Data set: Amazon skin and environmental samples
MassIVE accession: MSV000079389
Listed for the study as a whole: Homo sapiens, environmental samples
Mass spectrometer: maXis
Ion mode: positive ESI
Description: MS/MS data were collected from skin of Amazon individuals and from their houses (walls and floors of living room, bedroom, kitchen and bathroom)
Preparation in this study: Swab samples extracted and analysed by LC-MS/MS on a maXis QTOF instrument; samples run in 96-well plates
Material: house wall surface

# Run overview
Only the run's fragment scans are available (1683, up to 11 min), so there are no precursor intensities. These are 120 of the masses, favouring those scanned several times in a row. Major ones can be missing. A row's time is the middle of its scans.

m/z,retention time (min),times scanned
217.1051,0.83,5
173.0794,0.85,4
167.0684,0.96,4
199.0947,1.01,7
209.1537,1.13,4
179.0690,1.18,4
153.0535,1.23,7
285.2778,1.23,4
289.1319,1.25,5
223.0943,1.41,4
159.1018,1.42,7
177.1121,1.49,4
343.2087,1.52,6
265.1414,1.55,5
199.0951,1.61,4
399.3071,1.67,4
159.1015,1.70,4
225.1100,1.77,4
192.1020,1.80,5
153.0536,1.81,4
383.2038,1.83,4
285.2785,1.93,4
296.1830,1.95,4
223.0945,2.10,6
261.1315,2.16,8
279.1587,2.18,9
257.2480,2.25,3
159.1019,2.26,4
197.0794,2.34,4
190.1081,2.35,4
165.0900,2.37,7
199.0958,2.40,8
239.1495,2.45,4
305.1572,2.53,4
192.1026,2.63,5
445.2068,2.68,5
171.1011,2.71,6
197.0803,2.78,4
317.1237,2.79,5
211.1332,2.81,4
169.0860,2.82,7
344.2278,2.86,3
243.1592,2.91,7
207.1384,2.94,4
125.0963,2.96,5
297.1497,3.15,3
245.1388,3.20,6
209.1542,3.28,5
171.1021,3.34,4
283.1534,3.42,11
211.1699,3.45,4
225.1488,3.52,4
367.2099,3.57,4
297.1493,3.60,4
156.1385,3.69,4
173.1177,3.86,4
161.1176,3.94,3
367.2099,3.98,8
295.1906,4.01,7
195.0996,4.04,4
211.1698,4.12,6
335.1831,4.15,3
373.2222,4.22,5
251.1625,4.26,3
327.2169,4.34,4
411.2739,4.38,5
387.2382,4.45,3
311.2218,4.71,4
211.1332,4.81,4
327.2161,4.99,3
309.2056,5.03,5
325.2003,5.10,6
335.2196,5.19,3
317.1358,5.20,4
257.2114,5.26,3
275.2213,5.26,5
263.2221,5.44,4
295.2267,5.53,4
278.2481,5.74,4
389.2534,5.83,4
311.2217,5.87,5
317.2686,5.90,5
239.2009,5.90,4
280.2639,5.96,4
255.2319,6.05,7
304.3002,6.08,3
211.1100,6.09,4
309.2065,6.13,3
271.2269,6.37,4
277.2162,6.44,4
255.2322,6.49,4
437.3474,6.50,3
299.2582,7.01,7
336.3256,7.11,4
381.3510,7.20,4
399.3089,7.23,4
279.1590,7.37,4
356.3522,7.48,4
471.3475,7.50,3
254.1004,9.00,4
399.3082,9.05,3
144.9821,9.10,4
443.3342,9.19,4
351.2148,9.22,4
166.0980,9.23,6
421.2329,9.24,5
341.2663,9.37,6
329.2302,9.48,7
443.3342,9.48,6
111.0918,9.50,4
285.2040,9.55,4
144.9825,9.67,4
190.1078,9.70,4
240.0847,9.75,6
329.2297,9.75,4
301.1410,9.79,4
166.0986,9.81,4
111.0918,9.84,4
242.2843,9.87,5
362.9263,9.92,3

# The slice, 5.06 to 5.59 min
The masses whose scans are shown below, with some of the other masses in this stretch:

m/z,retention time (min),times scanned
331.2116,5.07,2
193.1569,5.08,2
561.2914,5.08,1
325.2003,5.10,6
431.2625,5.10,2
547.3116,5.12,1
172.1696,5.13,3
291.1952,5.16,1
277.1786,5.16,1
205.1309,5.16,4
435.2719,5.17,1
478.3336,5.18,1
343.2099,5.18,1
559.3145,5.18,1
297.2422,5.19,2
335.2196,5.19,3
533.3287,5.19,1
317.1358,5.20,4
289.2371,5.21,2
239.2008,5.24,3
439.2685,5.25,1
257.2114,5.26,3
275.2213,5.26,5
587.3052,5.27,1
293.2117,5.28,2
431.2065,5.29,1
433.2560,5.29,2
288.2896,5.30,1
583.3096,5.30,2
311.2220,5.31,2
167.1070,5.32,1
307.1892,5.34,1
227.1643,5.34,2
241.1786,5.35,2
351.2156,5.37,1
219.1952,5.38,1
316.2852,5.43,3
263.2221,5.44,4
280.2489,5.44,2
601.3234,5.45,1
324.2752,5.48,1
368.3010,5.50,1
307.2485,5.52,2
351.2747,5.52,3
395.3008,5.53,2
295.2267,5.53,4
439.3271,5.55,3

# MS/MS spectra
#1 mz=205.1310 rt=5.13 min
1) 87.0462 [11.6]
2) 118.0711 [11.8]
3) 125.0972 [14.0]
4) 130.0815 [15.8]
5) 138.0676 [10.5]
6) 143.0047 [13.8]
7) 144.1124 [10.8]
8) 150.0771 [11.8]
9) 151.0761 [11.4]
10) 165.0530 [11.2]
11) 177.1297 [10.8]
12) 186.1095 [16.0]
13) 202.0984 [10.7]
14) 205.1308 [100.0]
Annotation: Ion formula probably C10H18N2NaO+. This ion alone may not settle the call. Much of the strong signal is not assigned to this ion.

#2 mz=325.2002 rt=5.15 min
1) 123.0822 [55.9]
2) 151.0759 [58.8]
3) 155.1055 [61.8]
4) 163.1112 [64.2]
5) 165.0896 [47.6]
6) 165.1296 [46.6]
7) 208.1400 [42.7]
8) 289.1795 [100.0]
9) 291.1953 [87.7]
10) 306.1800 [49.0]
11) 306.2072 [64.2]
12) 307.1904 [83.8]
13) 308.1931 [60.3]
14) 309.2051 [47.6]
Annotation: Precursor loses H2O to 307.1904, 2 H2O to 289.1795. Ion formula probably C18H29O5+. Much of the strong signal is not assigned to this ion.

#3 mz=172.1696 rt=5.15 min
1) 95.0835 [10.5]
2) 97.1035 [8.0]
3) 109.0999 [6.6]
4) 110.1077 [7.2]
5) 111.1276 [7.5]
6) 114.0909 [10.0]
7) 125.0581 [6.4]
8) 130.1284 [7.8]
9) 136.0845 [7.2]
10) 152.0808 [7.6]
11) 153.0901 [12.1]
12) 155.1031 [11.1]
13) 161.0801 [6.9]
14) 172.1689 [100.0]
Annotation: Ion formula probably C10H22NO+.

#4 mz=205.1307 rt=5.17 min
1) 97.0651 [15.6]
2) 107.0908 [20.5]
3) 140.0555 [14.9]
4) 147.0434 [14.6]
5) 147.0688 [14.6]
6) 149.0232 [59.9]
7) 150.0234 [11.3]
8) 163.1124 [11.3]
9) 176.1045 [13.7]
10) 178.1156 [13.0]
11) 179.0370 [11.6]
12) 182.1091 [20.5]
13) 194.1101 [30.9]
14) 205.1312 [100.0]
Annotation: Ion formula probably C10H18N2NaO+. This ion alone may not settle the call. Much of the strong signal is not assigned to this ion.

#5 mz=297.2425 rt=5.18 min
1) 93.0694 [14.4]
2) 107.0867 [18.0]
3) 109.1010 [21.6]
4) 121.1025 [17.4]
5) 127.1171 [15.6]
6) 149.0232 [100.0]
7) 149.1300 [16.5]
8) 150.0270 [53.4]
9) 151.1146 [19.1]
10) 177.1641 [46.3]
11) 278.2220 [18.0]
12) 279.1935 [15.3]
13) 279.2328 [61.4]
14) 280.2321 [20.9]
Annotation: Precursor loses H2O to 279.2328. Composition C18H33O3+; not identified further.

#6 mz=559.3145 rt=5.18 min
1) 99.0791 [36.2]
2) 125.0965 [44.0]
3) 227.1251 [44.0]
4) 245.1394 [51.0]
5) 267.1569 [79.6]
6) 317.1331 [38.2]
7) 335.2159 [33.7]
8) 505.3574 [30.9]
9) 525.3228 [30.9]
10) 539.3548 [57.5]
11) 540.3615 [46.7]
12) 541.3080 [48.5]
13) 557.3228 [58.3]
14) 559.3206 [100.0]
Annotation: Small ions: 125.0965 C8H13O+.

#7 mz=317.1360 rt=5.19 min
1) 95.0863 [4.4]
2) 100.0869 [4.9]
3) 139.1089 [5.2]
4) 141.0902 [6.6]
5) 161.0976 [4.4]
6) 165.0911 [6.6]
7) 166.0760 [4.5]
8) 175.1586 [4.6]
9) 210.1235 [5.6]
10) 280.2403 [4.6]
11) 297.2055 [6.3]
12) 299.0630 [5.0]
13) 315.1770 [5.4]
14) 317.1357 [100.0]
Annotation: Ion formula probably C16H22NaO5+.

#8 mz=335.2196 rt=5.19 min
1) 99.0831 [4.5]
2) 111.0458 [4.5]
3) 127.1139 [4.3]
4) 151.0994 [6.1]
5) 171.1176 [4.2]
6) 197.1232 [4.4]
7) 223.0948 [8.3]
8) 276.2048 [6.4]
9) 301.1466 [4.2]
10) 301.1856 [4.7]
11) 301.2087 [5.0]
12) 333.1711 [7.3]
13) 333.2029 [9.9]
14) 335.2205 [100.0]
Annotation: Ion formula probably C18H32NaO4+.

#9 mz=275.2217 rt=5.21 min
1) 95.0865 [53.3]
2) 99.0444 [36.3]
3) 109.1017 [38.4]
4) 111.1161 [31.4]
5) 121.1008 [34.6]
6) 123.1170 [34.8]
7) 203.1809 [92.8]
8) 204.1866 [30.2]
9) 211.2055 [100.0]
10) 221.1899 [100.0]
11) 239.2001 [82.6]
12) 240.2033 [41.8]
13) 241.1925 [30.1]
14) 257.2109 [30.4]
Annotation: Likely formula C15H30O4 ([M+H]+, ion C15H31O4+).

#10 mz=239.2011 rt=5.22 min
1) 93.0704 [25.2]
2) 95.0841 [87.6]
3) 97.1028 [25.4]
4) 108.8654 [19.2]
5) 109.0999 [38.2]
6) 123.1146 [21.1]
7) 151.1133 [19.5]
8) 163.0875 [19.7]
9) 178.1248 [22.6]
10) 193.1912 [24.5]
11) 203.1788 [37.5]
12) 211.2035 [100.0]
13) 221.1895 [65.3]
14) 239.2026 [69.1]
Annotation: Comes out with scan 9, and together they fit one molecule, C15H30O4, as [M+H]+ there and [M+H-2H2O]+ here. From this scan alone: Precursor loses H2O to 221.1895, 2 H2O to 203.1788. Small ions: 93.0704 C7H9+.

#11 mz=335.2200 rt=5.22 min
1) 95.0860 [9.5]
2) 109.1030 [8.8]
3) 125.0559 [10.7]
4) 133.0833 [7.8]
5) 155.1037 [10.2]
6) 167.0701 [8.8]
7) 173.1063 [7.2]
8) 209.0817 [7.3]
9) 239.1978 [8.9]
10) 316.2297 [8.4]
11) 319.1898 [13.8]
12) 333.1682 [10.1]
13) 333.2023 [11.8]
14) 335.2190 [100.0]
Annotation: Ion formula probably C18H32NaO4+.

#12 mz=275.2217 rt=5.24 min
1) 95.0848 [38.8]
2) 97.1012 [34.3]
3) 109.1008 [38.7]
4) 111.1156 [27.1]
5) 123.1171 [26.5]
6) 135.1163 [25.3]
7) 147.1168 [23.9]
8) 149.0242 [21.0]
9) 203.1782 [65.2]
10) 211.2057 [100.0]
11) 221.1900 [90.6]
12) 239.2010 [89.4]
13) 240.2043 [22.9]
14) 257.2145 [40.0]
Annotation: Likely formula C15H30O4 ([M+H]+, ion C15H31O4+).

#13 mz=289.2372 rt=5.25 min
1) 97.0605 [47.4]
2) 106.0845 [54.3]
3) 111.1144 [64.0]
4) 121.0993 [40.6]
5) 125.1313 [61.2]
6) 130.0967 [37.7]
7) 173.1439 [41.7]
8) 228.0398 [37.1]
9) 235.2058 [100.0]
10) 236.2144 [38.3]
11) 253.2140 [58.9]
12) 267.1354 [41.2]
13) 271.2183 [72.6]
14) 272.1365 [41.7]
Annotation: Precursor loses 3 H2O to 235.2058. Ion formula probably C16H33O4+.

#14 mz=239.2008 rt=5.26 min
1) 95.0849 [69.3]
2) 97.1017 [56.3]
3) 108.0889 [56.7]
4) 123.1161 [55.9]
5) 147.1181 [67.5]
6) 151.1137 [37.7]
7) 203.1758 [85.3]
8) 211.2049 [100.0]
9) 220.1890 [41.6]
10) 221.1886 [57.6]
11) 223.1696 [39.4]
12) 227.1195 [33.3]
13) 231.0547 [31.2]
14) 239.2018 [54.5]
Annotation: Comes out with scan 9, and the two masses fit one molecule, C15H30O4, as [M+H]+ there and [M+H-2H2O]+ here. The ion is then C15H27O2+.

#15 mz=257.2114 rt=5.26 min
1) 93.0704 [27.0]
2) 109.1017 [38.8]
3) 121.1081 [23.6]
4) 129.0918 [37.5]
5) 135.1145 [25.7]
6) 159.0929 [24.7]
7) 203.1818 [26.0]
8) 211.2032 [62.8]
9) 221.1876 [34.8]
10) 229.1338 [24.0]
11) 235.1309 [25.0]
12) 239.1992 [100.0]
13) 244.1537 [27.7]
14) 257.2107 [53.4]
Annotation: Appears at about the same time as scan 9, and the two masses fit one molecule, C15H30O4, as [M+H]+ there and [M+H-H2O]+ here. That would make the ion C15H29O3+.

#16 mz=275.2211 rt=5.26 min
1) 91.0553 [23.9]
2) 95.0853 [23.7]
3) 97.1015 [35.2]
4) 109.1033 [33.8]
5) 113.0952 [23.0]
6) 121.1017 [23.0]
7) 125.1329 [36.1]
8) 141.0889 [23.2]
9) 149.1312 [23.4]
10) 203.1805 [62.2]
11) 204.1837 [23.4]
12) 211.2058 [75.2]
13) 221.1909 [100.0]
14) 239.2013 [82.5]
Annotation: Precursor loses CH2O2 + H2O to 211.2058. Ion formula probably C15H31O4+.

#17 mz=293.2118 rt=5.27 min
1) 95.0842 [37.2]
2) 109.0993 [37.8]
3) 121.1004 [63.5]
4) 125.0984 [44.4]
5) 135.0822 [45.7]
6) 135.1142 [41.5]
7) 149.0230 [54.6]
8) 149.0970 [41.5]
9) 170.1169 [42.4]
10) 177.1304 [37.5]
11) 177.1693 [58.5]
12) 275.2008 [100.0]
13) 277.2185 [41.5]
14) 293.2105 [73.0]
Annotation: Precursor loses H2O to 275.2008. Composition C18H29O3+; not identified further.

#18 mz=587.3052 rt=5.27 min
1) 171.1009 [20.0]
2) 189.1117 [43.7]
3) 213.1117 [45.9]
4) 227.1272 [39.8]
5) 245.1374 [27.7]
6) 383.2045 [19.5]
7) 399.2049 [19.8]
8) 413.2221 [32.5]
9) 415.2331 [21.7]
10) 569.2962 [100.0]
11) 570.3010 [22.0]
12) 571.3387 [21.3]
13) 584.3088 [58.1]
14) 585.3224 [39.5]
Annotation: Precursor loses H2O to 569.2962.

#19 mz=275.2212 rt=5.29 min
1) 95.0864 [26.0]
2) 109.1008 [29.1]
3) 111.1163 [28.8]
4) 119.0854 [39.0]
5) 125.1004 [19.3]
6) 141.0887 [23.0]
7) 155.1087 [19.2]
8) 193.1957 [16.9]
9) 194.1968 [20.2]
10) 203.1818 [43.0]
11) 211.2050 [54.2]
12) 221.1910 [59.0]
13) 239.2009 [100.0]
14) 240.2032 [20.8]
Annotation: Precursor loses 2 H2O to 239.2009, CH2O2 + H2O to 211.2050. Ion formula probably C15H31O4+.

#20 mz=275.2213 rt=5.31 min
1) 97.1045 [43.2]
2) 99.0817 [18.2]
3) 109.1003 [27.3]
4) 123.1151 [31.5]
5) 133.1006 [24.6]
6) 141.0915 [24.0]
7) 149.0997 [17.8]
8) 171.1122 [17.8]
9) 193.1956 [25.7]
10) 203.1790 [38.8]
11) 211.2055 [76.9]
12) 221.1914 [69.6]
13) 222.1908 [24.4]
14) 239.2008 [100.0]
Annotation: Precursor loses 2 H2O to 239.2008, CH2O2 + H2O to 211.2055. Composition C15H31O4+; not identified further.

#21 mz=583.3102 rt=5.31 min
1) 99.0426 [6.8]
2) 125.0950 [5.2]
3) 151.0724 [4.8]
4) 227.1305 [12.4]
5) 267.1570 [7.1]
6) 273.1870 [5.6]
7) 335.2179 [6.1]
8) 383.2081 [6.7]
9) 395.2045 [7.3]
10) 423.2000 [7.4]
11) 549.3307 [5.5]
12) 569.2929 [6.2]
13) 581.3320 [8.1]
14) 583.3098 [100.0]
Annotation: Ion formula probably C28H48NaO11+. This ion alone may not settle the call.

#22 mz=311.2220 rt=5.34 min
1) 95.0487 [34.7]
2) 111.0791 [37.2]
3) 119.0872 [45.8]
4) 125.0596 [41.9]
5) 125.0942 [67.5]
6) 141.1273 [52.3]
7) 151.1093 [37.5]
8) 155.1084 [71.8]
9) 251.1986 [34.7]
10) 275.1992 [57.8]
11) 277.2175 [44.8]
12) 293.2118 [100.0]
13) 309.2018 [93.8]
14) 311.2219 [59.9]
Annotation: Precursor loses H2O to 293.2118, 2 H2O to 275.1992. Likely formula C18H30O4 ([M+H]+, ion C18H31O4+). Much of the strong signal is not assigned to this ion.

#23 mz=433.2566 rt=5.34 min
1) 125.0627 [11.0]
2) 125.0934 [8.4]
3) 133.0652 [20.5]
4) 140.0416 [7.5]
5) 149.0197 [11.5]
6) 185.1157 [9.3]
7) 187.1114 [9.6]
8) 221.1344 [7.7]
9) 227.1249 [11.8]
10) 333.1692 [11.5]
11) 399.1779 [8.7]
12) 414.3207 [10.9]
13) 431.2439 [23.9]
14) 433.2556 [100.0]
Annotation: Not annotated.

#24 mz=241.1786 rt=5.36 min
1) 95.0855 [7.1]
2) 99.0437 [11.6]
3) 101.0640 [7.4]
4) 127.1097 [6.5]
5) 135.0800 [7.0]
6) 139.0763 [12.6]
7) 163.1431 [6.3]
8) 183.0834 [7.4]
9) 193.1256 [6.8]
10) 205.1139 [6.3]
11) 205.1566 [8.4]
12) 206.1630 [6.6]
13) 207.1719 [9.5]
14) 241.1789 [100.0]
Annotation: Precursor loses 2 H2O to 205.1566. Ion formula probably C12H26NaO3+. A better scan would help confirm this.

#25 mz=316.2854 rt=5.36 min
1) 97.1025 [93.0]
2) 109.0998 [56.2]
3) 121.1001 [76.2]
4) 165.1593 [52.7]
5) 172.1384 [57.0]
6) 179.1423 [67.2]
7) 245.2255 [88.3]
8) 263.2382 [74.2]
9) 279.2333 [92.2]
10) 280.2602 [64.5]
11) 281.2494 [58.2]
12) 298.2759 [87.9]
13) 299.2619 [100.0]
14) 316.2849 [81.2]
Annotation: Precursor loses H2O + NH3 to 281.2494. Composition C18H38NO3+; not identified further.

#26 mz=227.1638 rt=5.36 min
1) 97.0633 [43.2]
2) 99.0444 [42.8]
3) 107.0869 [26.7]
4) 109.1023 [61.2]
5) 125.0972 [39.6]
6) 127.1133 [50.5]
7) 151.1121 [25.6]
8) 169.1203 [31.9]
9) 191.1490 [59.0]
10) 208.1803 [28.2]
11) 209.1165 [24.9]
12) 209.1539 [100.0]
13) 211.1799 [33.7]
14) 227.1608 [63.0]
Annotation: Precursor loses H2O to 209.1539. Small ions: 151.1121 C10H15O+, 99.0444 C5H7O2+.

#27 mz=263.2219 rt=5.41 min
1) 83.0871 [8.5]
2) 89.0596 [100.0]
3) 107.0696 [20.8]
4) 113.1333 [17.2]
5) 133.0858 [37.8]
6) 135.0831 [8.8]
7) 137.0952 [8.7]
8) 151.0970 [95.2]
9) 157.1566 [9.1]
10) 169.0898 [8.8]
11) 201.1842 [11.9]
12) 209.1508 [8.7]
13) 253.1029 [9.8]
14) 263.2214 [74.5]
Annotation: Likely formula C14H30O4 ([M+H]+, ion C14H31O4+). Class: Organooxygen compounds.
Ranked candidates for C14H30O4 [M+H]+:
  2-[2-(2-octoxyethoxy)ethoxy]ethanol, CCCCCCCCOCCOCCOCCO (50%)
  2-[2-[2-(2-ethylhexoxy)ethoxy]ethoxy]ethanol, CCCCC(CC)COCCOCCOCCO (4%)
  none of these (46%)

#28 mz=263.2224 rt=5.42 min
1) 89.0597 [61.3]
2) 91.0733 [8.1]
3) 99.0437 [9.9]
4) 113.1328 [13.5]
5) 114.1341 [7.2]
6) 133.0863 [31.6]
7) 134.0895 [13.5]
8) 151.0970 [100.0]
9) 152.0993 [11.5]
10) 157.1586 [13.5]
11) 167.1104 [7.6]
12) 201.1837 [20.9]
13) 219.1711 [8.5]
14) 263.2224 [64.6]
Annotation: Likely formula C14H30O4 ([M+H]+, ion C14H31O4+). Class: Organooxygen compounds.
Ranked candidates for C14H30O4 [M+H]+:
  2-[2-(2-octoxyethoxy)ethoxy]ethanol, CCCCCCCCOCCOCCOCCO (50%)
  2-[2-[2-(2-ethylhexoxy)ethoxy]ethoxy]ethanol, CCCCC(CC)COCCOCCOCCO (4%)
  none of these (46%)

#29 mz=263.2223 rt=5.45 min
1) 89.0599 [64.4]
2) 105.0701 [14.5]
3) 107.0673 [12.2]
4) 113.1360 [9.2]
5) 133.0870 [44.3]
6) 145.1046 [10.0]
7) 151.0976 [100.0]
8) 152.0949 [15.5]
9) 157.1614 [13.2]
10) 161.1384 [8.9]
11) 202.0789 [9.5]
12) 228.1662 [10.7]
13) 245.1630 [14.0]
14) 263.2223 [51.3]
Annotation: Ion formula probably C14H31O4+. A better scan would help confirm this.

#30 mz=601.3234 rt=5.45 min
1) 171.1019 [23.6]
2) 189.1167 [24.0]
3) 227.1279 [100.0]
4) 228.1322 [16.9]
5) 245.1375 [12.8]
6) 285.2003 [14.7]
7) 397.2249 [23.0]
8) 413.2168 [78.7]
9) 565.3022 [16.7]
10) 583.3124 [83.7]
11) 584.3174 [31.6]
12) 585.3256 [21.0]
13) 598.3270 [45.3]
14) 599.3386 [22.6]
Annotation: Precursor loses H2O to 583.3124, 2 H2O to 565.3022.

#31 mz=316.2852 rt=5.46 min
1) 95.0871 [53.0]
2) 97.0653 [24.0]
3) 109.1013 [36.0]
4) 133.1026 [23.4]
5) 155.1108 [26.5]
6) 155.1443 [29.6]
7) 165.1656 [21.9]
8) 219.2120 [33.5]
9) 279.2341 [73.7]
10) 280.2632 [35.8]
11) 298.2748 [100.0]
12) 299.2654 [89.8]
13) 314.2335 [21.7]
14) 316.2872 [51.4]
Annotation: Precursor loses H2O to 298.2748, 2 H2O to 280.2632. Small ions: 109.1013 C8H13+, 97.0653 C6H9O+.

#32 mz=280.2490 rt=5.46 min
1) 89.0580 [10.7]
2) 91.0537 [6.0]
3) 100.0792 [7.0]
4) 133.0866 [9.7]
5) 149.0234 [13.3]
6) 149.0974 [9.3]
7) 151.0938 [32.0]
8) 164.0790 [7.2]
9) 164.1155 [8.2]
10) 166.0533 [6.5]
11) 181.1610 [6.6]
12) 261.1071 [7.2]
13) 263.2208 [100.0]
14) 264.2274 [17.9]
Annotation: Comes out with scan 27, and together they fit one molecule, C14H30O4, as [M+H]+ there and [M+NH4]+ here. So this ion is probably C14H34NO4+.

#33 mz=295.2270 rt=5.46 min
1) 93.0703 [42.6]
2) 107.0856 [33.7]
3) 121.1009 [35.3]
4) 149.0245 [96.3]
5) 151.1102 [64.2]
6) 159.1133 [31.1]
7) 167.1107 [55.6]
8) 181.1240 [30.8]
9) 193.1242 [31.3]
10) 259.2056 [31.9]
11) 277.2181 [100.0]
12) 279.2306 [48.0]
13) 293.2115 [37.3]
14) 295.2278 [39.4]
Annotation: Precursor loses 2 H2O to 259.2056. Composition C18H31O3+; not identified further.

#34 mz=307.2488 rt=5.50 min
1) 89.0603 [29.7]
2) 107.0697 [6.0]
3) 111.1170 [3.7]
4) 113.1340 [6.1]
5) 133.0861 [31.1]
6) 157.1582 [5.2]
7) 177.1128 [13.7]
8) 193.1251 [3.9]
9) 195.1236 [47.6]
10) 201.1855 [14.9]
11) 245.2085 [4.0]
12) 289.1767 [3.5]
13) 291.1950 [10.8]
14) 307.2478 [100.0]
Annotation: Tentatively CCCCCCCCOCCOCCOCCOCCO (C16H34O5, [M+H]+). Class: Organooxygen compounds.
Ranked candidates for C16H34O5 [M+H]+:
  CCCCCCCCOCCOCCOCCOCCO (55%)
  none of these (45%)

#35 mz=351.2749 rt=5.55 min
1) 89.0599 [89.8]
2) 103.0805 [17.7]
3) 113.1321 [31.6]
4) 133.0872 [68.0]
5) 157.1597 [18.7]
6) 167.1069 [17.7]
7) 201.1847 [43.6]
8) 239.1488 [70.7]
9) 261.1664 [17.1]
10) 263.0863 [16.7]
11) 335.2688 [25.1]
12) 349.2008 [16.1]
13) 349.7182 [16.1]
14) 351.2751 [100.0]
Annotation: Likely formula C18H38O6 ([M+H]+, ion C18H39O6+).

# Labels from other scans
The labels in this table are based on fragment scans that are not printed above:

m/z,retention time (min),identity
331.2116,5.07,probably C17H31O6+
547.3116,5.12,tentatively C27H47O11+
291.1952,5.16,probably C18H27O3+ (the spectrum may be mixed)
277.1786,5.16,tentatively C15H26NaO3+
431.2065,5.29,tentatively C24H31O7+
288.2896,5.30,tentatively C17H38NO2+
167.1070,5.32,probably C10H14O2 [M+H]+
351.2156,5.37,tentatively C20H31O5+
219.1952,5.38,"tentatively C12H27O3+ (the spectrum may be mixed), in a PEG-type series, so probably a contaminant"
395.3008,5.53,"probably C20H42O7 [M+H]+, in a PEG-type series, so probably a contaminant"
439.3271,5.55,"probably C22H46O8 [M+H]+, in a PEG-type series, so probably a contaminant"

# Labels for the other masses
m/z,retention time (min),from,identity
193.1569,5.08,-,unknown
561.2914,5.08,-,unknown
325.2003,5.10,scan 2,tentatively C18H29O5+ (the spectrum may be mixed)
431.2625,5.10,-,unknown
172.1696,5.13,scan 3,tentatively C10H22NO+
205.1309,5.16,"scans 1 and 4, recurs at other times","tentatively C10H18N2NaO+ (the spectrum may be mixed) (perhaps background, or a peak's tail)"
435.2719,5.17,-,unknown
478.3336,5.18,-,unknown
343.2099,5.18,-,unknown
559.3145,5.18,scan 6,unknown
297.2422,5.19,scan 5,probably C18H33O3+
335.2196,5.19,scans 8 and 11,tentatively C18H32NaO4+
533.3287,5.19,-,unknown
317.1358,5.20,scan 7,tentatively C16H22NaO5+
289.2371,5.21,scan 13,tentatively C16H33O4+
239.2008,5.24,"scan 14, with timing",probably [M+H-2H2O]+ of the molecule that gives 275.2213 (C15H30O4)
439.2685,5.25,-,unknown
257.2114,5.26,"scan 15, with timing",probably [M+H-H2O]+ of the molecule that gives 275.2213 (C15H30O4)
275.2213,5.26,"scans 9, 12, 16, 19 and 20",probably C15H30O4 [M+H]+
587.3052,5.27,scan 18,unknown
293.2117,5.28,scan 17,probably C18H29O3+
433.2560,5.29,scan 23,unknown
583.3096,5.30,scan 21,tentatively C28H48NaO11+
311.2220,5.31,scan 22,probably C18H30O4 [M+H]+ (the spectrum may be mixed)
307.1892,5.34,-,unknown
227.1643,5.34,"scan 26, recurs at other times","unknown (perhaps background, or a peak's tail)"
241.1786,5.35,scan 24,tentatively C12H26NaO3+
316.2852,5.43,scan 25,probably C18H38NO3+
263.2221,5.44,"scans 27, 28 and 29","probably C14H30O4 [M+H]+, in a PEG-type series, so probably a contaminant"
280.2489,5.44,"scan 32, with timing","probably [M+NH4]+ of the molecule that gives 263.2221 (C14H30O4), in a PEG-type series, so probably a contaminant"
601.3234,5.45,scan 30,unknown
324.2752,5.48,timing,"probably [M+NH4]+ of the molecule that gives 307.2485 (tentatively CCCCCCCCOCCOCCOCCOCCO), usually a lab contaminant"
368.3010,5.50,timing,"probably [M+NH4]+ of the molecule that gives 351.2747 (C18H38O6), in a PEG-type series, so probably a contaminant"
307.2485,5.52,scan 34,"tentatively CCCCCCCCOCCOCCOCCOCCO, C16H34O5 [M+H]+, usually a lab contaminant"
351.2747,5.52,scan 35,"probably C18H38O6 [M+H]+, in a PEG-type series, so probably a contaminant"
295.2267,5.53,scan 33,probably C18H31O3+

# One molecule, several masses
- At 5.26 min, 3 masses probably come from one molecule, C15H30O4: 275.2213 [M+H]+, 257.2114 [M+H-H2O]+ and 239.2008 [M+H-2H2O]+.
- At 5.44 min, 2 masses probably come from one molecule, C14H30O4, in a PEG-type series, so probably a contaminant: 263.2221 [M+H]+ and 280.2489 [M+NH4]+.
- At 5.52 min, 2 masses probably come from one molecule, tentatively CCCCCCCCOCCOCCOCCOCCO (C16H34O5), usually a lab contaminant: 307.2485 [M+H]+ and 324.2752 [M+NH4]+.
- At 5.52 min, 2 masses probably come from one molecule, C18H38O6, in a PEG-type series, so probably a contaminant: 351.2747 [M+H]+ and 368.3010 [M+NH4]+.